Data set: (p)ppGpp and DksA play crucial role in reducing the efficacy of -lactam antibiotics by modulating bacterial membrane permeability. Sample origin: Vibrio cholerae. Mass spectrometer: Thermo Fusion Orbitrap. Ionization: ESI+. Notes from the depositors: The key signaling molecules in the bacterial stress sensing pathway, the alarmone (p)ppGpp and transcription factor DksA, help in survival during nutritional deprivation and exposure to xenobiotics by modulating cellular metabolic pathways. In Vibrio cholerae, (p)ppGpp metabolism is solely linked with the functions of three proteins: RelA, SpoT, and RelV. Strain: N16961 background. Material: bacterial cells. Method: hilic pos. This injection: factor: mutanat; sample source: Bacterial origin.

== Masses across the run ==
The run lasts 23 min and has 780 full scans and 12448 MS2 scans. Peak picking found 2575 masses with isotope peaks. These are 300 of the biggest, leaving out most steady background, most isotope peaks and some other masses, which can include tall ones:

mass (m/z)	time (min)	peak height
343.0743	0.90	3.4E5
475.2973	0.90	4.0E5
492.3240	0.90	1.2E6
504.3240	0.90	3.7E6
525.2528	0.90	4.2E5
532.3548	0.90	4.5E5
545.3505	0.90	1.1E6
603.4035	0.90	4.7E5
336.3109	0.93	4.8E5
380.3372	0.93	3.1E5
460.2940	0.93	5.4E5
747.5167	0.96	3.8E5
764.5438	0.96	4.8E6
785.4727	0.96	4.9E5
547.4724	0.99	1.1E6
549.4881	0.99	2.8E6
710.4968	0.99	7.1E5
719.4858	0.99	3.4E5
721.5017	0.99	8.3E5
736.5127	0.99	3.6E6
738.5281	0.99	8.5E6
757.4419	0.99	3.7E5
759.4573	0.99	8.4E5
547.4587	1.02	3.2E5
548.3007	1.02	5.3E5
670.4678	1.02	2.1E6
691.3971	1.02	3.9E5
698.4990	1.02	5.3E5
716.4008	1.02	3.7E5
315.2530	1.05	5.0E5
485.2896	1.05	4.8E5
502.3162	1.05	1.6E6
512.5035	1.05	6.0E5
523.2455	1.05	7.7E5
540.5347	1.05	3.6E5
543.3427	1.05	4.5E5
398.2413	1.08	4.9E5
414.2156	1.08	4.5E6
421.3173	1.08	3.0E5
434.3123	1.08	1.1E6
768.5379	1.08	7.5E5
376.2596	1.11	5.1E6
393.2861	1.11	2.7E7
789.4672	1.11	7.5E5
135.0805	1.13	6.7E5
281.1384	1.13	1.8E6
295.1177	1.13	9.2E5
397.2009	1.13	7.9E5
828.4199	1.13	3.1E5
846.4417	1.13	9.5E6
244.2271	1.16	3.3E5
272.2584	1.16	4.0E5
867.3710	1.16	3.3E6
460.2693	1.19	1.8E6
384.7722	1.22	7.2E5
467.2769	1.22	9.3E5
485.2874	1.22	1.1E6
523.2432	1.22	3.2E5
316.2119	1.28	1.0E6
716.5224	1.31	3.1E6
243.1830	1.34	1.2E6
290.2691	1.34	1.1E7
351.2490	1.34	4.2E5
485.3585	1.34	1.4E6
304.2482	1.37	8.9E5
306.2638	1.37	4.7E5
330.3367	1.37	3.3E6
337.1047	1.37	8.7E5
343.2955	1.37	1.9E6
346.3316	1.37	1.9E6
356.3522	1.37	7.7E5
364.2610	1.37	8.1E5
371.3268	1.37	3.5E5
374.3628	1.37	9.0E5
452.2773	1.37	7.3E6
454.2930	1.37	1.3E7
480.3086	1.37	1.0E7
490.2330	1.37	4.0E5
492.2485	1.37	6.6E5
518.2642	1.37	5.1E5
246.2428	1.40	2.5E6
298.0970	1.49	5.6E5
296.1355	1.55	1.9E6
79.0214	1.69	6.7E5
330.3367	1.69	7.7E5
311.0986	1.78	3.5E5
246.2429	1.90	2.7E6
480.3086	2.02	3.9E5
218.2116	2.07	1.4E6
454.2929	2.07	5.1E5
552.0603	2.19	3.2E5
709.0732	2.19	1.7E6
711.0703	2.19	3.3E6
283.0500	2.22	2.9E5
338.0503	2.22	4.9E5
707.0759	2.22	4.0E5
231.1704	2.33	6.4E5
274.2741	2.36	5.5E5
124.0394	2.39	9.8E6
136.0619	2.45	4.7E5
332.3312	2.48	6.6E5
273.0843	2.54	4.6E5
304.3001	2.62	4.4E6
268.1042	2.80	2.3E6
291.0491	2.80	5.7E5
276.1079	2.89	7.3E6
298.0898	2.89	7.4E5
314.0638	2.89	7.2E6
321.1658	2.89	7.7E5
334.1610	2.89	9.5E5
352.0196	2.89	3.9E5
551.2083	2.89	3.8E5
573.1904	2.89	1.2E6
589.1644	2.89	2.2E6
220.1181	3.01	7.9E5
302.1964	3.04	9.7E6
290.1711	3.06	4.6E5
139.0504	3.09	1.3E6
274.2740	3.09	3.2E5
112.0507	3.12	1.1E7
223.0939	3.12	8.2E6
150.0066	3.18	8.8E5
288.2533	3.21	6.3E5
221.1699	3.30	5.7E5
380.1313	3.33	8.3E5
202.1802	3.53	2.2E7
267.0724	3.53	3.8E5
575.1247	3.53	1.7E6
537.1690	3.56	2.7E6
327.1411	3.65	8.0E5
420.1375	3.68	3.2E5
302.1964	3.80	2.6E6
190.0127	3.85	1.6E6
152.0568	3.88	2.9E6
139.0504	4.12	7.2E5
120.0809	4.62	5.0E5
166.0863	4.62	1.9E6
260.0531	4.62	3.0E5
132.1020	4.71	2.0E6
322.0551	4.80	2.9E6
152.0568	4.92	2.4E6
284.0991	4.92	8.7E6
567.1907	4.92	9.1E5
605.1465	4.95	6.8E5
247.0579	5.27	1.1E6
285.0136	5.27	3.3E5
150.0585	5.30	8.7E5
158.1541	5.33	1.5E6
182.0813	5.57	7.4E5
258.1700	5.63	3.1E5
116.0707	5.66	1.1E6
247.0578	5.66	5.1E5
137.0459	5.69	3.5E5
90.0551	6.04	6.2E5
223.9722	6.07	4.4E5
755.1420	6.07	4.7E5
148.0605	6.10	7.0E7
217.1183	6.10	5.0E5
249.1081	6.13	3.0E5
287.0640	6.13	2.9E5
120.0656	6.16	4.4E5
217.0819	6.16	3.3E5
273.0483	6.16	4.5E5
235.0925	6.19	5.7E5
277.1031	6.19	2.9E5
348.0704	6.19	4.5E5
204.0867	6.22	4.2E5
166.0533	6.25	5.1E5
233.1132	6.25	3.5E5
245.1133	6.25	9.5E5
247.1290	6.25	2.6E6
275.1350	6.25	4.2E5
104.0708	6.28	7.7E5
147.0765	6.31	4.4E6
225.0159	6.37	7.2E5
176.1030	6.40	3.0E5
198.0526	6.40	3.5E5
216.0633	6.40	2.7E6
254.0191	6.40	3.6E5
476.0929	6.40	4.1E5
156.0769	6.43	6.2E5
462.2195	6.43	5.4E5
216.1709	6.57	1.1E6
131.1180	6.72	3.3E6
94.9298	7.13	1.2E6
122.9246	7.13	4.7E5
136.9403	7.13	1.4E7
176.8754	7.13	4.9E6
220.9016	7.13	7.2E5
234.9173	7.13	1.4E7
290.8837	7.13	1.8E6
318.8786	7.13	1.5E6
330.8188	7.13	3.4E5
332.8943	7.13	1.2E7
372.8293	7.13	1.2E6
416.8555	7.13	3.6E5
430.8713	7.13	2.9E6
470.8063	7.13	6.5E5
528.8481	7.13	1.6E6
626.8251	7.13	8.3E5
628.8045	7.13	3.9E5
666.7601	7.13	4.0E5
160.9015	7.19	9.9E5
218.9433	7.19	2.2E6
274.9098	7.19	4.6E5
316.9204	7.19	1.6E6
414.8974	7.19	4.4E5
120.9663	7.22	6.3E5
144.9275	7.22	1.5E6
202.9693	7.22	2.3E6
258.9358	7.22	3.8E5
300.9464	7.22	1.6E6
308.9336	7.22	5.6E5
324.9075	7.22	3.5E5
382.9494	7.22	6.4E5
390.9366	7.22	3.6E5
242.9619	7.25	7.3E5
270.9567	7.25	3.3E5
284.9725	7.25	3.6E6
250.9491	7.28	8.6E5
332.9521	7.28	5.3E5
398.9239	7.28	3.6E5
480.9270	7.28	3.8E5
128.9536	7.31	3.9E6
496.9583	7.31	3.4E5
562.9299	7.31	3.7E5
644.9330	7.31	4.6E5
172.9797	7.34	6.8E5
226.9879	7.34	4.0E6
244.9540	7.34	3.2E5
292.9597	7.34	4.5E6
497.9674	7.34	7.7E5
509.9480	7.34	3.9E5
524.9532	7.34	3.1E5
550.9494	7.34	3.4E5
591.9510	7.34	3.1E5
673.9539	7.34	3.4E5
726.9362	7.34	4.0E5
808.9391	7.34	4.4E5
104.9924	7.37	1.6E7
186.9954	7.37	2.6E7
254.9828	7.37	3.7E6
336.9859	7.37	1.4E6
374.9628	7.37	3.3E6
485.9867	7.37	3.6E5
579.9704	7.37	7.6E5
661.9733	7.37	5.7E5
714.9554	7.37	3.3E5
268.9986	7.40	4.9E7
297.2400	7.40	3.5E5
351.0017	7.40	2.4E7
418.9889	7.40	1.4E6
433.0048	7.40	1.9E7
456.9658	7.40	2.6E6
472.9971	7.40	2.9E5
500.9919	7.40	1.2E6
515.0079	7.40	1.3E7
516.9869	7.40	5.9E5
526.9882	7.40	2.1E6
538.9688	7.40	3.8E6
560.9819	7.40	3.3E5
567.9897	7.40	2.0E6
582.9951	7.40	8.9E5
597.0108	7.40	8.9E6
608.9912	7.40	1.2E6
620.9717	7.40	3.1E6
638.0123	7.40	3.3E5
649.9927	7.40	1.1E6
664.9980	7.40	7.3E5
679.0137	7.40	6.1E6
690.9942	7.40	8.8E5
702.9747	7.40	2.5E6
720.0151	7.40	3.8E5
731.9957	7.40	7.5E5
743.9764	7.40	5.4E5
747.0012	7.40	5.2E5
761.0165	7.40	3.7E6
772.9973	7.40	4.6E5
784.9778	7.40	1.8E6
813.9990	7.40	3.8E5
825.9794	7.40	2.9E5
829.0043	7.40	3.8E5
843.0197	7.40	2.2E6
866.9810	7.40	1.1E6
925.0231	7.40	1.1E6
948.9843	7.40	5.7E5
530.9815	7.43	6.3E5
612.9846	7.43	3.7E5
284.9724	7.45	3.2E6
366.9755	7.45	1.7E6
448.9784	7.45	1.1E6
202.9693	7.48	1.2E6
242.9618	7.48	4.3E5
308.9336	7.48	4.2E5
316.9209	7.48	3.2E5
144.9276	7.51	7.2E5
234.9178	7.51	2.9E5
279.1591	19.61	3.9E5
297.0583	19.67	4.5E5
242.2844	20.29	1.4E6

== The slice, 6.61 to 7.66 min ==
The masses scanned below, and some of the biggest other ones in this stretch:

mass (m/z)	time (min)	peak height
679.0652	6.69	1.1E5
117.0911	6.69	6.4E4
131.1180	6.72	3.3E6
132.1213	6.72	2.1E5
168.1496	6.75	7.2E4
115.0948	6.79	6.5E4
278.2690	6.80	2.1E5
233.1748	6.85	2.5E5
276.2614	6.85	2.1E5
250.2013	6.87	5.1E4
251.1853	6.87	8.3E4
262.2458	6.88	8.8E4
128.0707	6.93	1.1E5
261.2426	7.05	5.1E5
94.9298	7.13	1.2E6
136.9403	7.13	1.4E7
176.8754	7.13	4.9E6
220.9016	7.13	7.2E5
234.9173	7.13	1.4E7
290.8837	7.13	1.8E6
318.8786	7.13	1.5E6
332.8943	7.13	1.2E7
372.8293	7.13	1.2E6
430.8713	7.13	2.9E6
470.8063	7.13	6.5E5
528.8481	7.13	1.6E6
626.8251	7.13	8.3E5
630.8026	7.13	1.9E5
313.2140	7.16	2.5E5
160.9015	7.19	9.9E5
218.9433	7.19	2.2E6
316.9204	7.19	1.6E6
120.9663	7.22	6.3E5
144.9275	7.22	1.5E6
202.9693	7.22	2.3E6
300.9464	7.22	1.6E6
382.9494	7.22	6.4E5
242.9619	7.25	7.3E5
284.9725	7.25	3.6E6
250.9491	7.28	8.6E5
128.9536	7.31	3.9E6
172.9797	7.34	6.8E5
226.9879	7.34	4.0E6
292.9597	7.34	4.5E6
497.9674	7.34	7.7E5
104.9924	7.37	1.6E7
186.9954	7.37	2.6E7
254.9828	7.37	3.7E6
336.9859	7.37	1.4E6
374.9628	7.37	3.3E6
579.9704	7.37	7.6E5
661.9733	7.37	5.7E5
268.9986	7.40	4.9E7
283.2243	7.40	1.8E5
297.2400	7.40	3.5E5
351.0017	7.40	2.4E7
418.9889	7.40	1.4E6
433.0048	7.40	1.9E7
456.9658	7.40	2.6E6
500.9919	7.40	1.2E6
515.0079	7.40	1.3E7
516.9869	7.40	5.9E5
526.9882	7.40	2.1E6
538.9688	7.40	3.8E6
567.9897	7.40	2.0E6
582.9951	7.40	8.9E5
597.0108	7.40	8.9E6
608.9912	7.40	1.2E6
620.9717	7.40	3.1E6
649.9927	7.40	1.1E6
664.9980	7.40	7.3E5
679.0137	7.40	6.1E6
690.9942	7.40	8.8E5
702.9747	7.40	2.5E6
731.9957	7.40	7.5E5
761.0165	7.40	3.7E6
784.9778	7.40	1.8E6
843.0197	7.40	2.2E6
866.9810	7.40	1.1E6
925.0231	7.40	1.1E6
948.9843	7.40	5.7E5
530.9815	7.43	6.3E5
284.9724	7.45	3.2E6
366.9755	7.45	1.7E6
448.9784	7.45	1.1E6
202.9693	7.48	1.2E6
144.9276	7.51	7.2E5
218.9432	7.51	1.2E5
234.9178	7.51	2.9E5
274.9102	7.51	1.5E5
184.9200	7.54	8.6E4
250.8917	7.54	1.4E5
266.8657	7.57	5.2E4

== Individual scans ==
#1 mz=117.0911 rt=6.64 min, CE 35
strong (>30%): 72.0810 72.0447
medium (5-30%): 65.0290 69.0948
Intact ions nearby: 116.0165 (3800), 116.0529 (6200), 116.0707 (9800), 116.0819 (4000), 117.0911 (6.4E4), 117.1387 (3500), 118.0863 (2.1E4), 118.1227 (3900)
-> Composition C6H13O2+; not identified further. May be an in-source fragment. Some main peaks are unassigned, so the spectrum may be mixed.

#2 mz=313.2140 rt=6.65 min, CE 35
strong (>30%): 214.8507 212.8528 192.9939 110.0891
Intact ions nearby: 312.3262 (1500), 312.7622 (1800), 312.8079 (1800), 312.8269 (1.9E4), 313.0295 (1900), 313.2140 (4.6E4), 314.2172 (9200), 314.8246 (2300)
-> Composition C16H34KO3+; not identified further. Another ion of the same compound would help confirm this. Some main peaks are unassigned, so the spectrum may be mixed.

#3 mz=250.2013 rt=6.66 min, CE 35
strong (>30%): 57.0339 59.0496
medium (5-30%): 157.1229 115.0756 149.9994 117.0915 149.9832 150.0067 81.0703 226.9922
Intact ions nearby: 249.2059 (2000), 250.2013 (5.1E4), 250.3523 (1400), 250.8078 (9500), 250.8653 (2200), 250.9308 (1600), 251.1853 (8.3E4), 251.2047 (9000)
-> Tentative composition C12H28NO4+. (p = 0.67).
Structure candidates for C12H24O4 [M+NH4]+, most likely first: C=CCOCC(C)OCC(C)OCC(C)O (31%); 2-[2-(2-prop-2-enoxypropoxy)propoxy]propan-1-ol, C=CCOC(C)COC(C)COC(C)CO (5%); other (64%)
Fragment ions: 57.0339 = C3H5O+; 59.0496 = C3H7O+; 81.0703 = C6H9+; 115.0756 = C6H11O2+; 117.0915 = C6H13O2+; 157.1229 = C9H17O2+

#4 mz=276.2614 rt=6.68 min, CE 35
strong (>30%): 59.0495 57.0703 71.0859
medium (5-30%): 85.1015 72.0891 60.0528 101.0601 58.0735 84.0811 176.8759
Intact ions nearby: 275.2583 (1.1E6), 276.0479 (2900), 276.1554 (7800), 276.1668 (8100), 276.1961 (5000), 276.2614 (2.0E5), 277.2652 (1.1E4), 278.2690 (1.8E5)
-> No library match. No confident formula.

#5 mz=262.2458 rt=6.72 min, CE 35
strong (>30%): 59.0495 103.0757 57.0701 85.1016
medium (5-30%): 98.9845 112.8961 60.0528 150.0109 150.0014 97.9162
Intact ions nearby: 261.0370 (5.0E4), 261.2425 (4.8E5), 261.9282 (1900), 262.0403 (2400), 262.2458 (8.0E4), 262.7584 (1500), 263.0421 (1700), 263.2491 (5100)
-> Composition C15H33O3+; not identified further. What was isolated is the M+1 isotope of that ion.

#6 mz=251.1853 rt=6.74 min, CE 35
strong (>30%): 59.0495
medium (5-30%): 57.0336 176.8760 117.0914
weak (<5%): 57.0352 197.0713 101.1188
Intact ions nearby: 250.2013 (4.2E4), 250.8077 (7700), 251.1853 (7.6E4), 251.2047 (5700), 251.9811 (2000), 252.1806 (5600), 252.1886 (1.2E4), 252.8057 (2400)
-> Tentatively Tetrapropylene glycol, CC(O)COC(C)COC(C)COC(C)CO (C12H26O5, [M+H]+). (p = 0.53). Class: Organooxygen compounds.
Structure candidates for C12H26O5 [M+H]+, most likely first: Tetrapropylene glycol, CC(O)COC(C)COC(C)COC(C)CO (53%); CC(O)COC(C)COCC(C)OCC(C)O (6%); 1-[2-[2-(2-hydroxypropoxy)propoxy]propoxy]propan-2-ol, CC(O)COCC(C)OCC(C)OCC(C)O (5%); CC(O)COCC(C)OC(C)COCC(C)O (5%); 3-[3-[3-(3-hydroxypropoxy)propoxy]propoxy]propan-1-ol, OCCCOCCCOCCCOCCCO (5%); other (26%)
Fragment ions: 57.0336 = C3H5O+; 59.0495 = C3H7O+; 117.0914 = C6H13O2+

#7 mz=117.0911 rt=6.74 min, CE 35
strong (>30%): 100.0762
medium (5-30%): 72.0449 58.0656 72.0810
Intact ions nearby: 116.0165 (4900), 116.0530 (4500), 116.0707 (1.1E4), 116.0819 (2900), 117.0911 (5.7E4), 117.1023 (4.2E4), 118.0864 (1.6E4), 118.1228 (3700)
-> Likely formula C6H12O2 ([M+H]+, ion C6H13O2+). Some main peaks are unassigned, so the spectrum may be mixed.

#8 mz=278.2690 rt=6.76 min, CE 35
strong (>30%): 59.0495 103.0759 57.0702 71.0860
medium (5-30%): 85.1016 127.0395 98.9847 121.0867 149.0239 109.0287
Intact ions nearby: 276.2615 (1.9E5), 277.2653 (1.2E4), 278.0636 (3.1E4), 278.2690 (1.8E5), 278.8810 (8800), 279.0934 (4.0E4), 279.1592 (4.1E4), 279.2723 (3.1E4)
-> Tentatively 1-[2-(2-methoxyethoxy)ethoxy]decane, CCCCCCCCCCOCCOCCOC or a related isomer (C15H32O3, [M+NH4]+). (p = 0.51).
Fragment ions: 57.0702 = C4H9+; 59.0495 = C3H7O+; 71.0860 = C5H11+; 85.1016 = C6H13+; 103.0759 = C5H11O2+; 121.0867 = C5H13O3+

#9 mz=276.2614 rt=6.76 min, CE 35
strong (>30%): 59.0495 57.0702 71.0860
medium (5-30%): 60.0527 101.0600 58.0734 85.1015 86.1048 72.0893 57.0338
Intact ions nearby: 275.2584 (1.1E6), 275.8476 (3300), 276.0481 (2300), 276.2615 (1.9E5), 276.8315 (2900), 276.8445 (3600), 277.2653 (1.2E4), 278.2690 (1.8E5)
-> Likely formula C16H34O3 ([M+H]+, ion C16H35O3+). What was isolated is the M+1 isotope of that ion. (p = 0.90)

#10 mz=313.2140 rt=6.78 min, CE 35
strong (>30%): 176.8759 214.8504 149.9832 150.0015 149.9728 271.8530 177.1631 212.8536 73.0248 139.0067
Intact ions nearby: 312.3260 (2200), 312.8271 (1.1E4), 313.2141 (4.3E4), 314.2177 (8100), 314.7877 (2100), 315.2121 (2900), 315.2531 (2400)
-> Composition C16H34KO3+; not identified further. Another ion of the same compound would help confirm this. Some main peaks are unassigned, so the spectrum may be mixed.

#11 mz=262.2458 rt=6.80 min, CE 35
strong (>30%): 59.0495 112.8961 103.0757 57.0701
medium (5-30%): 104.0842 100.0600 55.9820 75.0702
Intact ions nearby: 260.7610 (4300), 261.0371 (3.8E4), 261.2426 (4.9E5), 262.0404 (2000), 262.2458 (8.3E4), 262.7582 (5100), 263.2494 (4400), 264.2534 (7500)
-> Tentatively 1-[2-(2-methoxyethoxy)ethoxy]decane, CCCCCCCCCCOCCOCCOC or a related isomer (C15H32O3, [M+H]+). What was isolated is the M+1 isotope of that ion. (p = 0.57)

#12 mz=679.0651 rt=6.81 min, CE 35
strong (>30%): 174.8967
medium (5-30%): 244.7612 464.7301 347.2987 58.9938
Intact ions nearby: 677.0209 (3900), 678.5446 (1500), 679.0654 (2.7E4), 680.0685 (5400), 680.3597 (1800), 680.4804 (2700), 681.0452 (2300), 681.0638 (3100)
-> Likely inorganic or metal-containing ion. (p = 0.65)

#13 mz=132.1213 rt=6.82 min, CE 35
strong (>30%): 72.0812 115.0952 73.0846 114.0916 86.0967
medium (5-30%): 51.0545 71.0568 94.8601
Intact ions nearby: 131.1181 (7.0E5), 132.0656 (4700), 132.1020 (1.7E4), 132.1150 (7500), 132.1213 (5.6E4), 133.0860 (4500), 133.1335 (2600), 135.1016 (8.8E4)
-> [M+H]+ of C6H14N2O: N-acetylputrescine, CC(=O)NCCCCN. (p = 0.93) Class: Carboximidic acids and derivatives. What was isolated is the M+1 isotope of that ion.

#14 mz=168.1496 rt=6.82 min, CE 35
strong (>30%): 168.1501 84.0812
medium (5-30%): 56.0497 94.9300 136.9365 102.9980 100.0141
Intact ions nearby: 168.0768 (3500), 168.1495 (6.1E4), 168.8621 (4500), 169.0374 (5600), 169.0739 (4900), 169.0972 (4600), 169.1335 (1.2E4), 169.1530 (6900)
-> Likely formula C9H17N3 ([M+H]+, ion C9H18N3+). (p = 0.78).
Fragment ions: 56.0497 = C3H6N+; 84.0812 = C5H10N+; 168.1501 = C9H18N3+ precursor

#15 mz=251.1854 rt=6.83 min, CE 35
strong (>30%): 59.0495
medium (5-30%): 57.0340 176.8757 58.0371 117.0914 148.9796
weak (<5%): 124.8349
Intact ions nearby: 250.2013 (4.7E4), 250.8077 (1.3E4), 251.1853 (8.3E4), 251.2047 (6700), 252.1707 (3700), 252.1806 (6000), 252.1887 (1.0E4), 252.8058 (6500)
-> Tentatively Tetrapropylene glycol, CC(O)COC(C)COC(C)COC(C)CO (C12H26O5, [M+H]+). (p = 0.53).
Structure candidates for C12H26O5 [M+H]+, most likely first: Tetrapropylene glycol, CC(O)COC(C)COC(C)COC(C)CO (53%); CC(O)COC(C)COCC(C)OCC(C)O (6%); 1-[2-[2-(2-hydroxypropoxy)propoxy]propoxy]propan-2-ol, CC(O)COCC(C)OCC(C)OCC(C)O (5%); CC(O)COCC(C)OC(C)COCC(C)O (5%); 3-[3-[3-(3-hydroxypropoxy)propoxy]propoxy]propan-1-ol, OCCCOCCCOCCCOCCCO (5%); other (26%)
Fragment ions: 57.0340 = C3H5O+; 59.0495 = C3H7O+; 117.0914 = C6H13O2+

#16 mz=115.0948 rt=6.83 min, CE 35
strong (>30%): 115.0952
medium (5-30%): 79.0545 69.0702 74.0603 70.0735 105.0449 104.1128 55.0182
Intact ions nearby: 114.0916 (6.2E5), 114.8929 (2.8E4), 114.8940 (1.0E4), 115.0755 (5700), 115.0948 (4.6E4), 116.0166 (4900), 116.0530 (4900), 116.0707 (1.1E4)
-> Tentatively Caprolactam, OC1=NCCCCC1 (C6H11NO, [M+H]+). What was isolated is the M+1 isotope of that ion. (p = 0.68) The spectrum may be mixed.

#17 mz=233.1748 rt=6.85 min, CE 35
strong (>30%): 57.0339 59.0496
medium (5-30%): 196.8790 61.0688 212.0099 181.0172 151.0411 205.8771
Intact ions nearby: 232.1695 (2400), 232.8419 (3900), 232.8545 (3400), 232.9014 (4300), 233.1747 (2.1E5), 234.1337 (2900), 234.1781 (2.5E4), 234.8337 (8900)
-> Composition C12H25O4+; not identified further. A better scan would help confirm this. (p = 0.96).
Fragment ions: 57.0339 = C3H5O+; 59.0496 = C3H7O+

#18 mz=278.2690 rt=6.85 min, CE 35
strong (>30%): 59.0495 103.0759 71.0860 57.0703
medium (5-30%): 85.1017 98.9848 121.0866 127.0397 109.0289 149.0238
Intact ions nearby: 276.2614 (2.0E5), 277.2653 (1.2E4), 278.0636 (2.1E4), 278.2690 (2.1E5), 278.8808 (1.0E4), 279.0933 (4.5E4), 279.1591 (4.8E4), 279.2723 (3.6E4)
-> Tentatively 1-[2-(2-methoxyethoxy)ethoxy]decane, CCCCCCCCCCOCCOCCOC or a related isomer (C15H32O3, [M+NH4]+). (p = 0.51).
Fragment ions: 57.0703 = C4H9+; 59.0495 = C3H7O+; 71.0860 = C5H11+; 85.1017 = C6H13+; 103.0759 = C5H11O2+; 121.0866 = C5H13O3+

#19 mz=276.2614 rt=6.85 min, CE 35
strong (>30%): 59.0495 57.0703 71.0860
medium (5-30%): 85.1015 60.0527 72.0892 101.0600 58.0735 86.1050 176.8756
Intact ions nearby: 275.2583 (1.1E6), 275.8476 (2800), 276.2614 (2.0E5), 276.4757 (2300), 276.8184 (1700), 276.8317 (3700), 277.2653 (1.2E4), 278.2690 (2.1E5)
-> Likely formula C16H34O3 ([M+H]+, ion C16H35O3+). What was isolated is the M+1 isotope of that ion. (p = 0.91)

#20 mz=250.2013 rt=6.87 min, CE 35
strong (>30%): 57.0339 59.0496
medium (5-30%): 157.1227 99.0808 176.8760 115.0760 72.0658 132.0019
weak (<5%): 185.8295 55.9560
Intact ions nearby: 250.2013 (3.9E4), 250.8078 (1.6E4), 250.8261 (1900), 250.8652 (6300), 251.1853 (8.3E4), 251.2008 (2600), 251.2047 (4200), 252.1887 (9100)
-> Tentative composition C12H28NO4+. (p = 0.67).
Structure candidates for C12H24O4 [M+NH4]+, most likely first: C=CCOCC(C)OCC(C)OCC(C)O (31%); 2-[2-(2-prop-2-enoxypropoxy)propoxy]propan-1-ol, C=CCOC(C)COC(C)COC(C)CO (5%); other (64%)
Fragment ions: 57.0339 = C3H5O+; 59.0496 = C3H7O+; 99.0808 = C6H11O+; 115.0760 = C6H11O2+; 157.1227 = C9H17O2+

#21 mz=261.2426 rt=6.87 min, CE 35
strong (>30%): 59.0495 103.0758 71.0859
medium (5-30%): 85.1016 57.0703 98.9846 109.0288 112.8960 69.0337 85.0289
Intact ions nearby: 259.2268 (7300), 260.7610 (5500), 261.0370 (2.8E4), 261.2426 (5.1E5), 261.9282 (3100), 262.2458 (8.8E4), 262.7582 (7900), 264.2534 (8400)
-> Tentatively 1-[2-(2-methoxyethoxy)ethoxy]decane, CCCCCCCCCCOCCOCCOC or a related isomer (C15H32O3, [M+H]+). (p = 0.62).
Fragment ions: 57.0703 = C4H9+; 59.0495 = C3H7O+; 69.0337 = C4H5O+; 71.0859 = C5H11+; 85.1016 = C6H13+; 103.0758 = C5H11O2+

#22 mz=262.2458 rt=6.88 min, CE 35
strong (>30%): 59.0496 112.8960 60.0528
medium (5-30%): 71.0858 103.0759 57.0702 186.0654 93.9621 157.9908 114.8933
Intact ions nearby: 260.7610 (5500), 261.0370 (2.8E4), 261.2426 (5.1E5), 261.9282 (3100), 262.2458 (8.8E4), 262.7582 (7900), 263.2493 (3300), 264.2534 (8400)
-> Tentatively 1-[2-(2-methoxyethoxy)ethoxy]decane, CCCCCCCCCCOCCOCCOC or a related isomer (C15H32O3, [M+H]+). What was isolated is the M+1 isotope of that ion. (p = 0.56)

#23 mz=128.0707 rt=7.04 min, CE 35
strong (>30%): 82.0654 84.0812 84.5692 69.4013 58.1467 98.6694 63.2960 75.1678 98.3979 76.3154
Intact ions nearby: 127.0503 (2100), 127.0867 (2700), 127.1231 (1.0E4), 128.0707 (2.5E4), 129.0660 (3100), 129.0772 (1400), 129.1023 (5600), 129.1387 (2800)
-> Composition C6H10NO2+; not identified further. May be an in-source fragment. Some main peaks are unassigned, so the spectrum may be mixed.

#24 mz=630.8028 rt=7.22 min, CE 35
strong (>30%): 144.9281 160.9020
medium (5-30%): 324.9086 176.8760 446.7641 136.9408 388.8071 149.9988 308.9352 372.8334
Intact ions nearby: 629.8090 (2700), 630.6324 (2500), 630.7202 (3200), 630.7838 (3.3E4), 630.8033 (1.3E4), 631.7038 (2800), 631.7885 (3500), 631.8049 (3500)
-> Likely inorganic or metal-containing ion. (p = 0.65) The spectrum may be mixed.

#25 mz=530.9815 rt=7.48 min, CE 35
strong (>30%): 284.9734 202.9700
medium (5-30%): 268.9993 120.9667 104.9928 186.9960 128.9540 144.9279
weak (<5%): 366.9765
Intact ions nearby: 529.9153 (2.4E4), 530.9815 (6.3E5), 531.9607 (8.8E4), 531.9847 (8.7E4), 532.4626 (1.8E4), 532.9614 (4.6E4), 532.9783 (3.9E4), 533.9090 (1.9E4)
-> Likely inorganic or metal-containing ion. (p = 0.80)

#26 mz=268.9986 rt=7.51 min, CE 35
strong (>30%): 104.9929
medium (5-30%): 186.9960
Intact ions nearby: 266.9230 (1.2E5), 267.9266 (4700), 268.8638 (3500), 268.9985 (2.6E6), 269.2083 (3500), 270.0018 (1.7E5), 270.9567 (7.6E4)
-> Reads as salt cluster ion (C6H9O6Na4+). (p = 0.97)

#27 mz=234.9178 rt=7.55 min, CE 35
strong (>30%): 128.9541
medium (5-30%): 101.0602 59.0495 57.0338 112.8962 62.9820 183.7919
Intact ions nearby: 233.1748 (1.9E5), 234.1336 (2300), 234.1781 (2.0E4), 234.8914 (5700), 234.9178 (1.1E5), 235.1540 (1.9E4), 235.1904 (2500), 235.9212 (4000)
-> Likely inorganic or metal-containing ion. (p = 0.80)

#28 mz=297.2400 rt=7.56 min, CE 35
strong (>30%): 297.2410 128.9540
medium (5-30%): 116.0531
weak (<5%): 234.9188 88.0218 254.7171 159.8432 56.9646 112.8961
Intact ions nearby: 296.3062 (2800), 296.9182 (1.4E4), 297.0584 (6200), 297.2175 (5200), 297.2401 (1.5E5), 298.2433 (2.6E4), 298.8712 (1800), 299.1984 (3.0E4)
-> Composition C16H34NaO3+; not identified further. Another ion of the same compound would help confirm this.

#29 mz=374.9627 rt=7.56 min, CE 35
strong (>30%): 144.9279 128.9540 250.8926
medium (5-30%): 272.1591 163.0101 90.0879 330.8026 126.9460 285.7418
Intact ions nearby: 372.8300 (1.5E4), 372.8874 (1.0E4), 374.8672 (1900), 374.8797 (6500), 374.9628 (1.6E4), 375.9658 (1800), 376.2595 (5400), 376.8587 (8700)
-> Likely inorganic or metal-containing ion. A better scan would help confirm this. (p = 0.78)

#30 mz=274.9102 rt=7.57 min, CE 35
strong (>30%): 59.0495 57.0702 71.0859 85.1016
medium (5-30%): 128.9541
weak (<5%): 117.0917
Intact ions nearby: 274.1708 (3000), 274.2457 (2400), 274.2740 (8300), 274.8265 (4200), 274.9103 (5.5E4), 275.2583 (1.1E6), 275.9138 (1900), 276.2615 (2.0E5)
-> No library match. No confident formula. The spectrum may be mixed.

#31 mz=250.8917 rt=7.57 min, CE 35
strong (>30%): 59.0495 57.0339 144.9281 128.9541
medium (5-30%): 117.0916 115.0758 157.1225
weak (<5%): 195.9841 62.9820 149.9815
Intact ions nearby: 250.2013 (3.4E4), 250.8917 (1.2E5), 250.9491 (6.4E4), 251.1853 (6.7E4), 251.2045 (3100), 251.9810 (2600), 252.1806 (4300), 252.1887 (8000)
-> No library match. No confident formula. The spectrum may be mixed.

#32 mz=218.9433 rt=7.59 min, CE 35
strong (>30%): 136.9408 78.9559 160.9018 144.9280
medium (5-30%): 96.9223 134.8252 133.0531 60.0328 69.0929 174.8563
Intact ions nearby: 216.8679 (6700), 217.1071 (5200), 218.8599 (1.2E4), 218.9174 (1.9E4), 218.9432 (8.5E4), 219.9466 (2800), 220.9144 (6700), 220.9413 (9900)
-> Likely inorganic or metal-containing ion. (p = 0.80)

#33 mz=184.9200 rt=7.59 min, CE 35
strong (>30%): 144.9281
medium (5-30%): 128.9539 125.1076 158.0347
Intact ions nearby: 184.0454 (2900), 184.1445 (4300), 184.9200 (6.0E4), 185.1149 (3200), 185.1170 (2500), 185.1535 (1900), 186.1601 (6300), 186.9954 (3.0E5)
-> Likely inorganic or metal-containing ion. A better scan would help confirm this. (p = 0.78)

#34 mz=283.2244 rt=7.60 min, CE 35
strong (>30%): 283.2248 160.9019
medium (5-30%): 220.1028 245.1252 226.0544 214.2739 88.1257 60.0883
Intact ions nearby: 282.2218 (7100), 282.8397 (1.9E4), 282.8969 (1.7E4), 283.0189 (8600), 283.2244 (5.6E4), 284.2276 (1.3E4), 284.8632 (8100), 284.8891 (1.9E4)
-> Tentative composition C15H32NaO3+. Another ion of the same compound would help confirm this. Some main peaks are unassigned, so the spectrum may be mixed.

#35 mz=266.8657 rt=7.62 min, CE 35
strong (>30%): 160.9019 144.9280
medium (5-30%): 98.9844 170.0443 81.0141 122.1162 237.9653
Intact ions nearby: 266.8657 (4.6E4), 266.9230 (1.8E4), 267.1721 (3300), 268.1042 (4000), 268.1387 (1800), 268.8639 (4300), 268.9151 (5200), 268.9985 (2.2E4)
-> Likely inorganic or metal-containing ion. A better scan would help confirm this. (p = 0.78)

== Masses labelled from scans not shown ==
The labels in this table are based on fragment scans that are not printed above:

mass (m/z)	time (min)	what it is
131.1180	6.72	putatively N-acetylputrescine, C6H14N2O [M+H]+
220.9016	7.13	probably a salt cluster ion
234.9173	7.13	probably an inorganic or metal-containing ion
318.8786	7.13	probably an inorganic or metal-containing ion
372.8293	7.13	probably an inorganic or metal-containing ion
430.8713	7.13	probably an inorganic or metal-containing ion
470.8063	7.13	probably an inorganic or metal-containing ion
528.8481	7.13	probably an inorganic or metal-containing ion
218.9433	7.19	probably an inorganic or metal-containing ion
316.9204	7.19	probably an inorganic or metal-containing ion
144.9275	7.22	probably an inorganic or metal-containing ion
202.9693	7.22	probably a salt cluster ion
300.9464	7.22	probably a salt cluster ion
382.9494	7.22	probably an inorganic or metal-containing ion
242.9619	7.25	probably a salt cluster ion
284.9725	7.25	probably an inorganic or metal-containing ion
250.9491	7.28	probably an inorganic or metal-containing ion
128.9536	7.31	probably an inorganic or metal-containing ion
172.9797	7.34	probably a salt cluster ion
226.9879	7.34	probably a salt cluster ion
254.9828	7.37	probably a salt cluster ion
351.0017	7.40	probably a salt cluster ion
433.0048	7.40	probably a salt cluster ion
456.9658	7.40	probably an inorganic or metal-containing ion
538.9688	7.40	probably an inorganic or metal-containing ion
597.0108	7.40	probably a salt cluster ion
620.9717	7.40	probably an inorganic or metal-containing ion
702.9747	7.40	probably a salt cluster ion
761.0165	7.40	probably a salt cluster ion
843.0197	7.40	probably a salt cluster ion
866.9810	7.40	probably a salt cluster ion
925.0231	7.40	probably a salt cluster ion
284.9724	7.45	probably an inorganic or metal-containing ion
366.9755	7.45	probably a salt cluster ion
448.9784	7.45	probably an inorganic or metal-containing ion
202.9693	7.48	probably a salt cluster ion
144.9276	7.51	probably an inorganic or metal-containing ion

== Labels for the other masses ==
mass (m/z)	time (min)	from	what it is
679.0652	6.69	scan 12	probably an inorganic or metal-containing ion
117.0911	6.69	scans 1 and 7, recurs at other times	probably C6H12O2 [M+H]+ (the spectrum may be mixed) (perhaps background, or a peak's tail)
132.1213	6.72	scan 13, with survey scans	probably an isotope peak of 131.1180
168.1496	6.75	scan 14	probably C9H17N3 [M+H]+
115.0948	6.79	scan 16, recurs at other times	perhaps an isotope peak of C6H12NO+ (perhaps background, or a peak's tail)
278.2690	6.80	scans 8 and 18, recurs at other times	tentatively 1-[2-(2-methoxyethoxy)ethoxy]decane or an isomer, C15H32O3 [M+NH4]+, usually a lab contaminant (perhaps background, or a peak's tail)
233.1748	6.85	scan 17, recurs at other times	probably C12H25O4+ (perhaps background, or a peak's tail)
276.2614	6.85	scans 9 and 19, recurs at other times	perhaps an isotope peak of C16H35O3+ (perhaps background, or a peak's tail)
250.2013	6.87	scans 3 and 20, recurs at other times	tentatively C12H28NO4+ (perhaps background, or a peak's tail)
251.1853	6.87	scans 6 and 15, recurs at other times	tentatively Tetrapropylene glycol, C12H26O5 [M+H]+, usually a lab contaminant (perhaps background, or a peak's tail)
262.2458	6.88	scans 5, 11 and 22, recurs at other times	perhaps an isotope peak of C15H33O3+ (perhaps background, or a peak's tail)
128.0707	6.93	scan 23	probably C6H10NO2+ (the spectrum may be mixed)
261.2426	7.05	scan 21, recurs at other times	tentatively 1-[2-(2-methoxyethoxy)ethoxy]decane or an isomer, C15H32O3 [M+H]+, usually a lab contaminant (perhaps background, or a peak's tail)
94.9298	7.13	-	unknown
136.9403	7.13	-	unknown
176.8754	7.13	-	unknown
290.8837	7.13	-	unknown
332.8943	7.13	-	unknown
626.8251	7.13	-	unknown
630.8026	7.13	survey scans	probably an isotope peak of 628.8045
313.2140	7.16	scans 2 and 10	probably C16H34KO3+ (the spectrum may be mixed)
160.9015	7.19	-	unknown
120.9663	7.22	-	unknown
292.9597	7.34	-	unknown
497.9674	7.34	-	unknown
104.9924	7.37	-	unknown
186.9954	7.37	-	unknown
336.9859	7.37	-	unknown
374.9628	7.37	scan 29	probably an inorganic or metal-containing ion
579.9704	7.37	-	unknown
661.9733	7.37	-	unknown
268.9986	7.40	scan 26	probably a salt cluster ion
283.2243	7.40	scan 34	tentatively C15H32NaO3+ (the spectrum may be mixed)
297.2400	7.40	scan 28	probably C16H34NaO3+
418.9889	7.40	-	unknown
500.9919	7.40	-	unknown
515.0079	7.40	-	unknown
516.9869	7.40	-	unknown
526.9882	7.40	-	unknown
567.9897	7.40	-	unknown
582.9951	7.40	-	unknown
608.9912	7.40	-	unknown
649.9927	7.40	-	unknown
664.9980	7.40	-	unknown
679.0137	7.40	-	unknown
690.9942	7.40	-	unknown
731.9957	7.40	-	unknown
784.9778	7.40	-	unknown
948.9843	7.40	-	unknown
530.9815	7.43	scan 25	probably an inorganic or metal-containing ion
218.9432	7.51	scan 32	probably an inorganic or metal-containing ion
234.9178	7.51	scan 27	probably an inorganic or metal-containing ion
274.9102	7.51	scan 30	unknown
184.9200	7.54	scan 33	probably an inorganic or metal-containing ion
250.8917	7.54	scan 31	unknown
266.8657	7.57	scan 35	probably an inorganic or metal-containing ion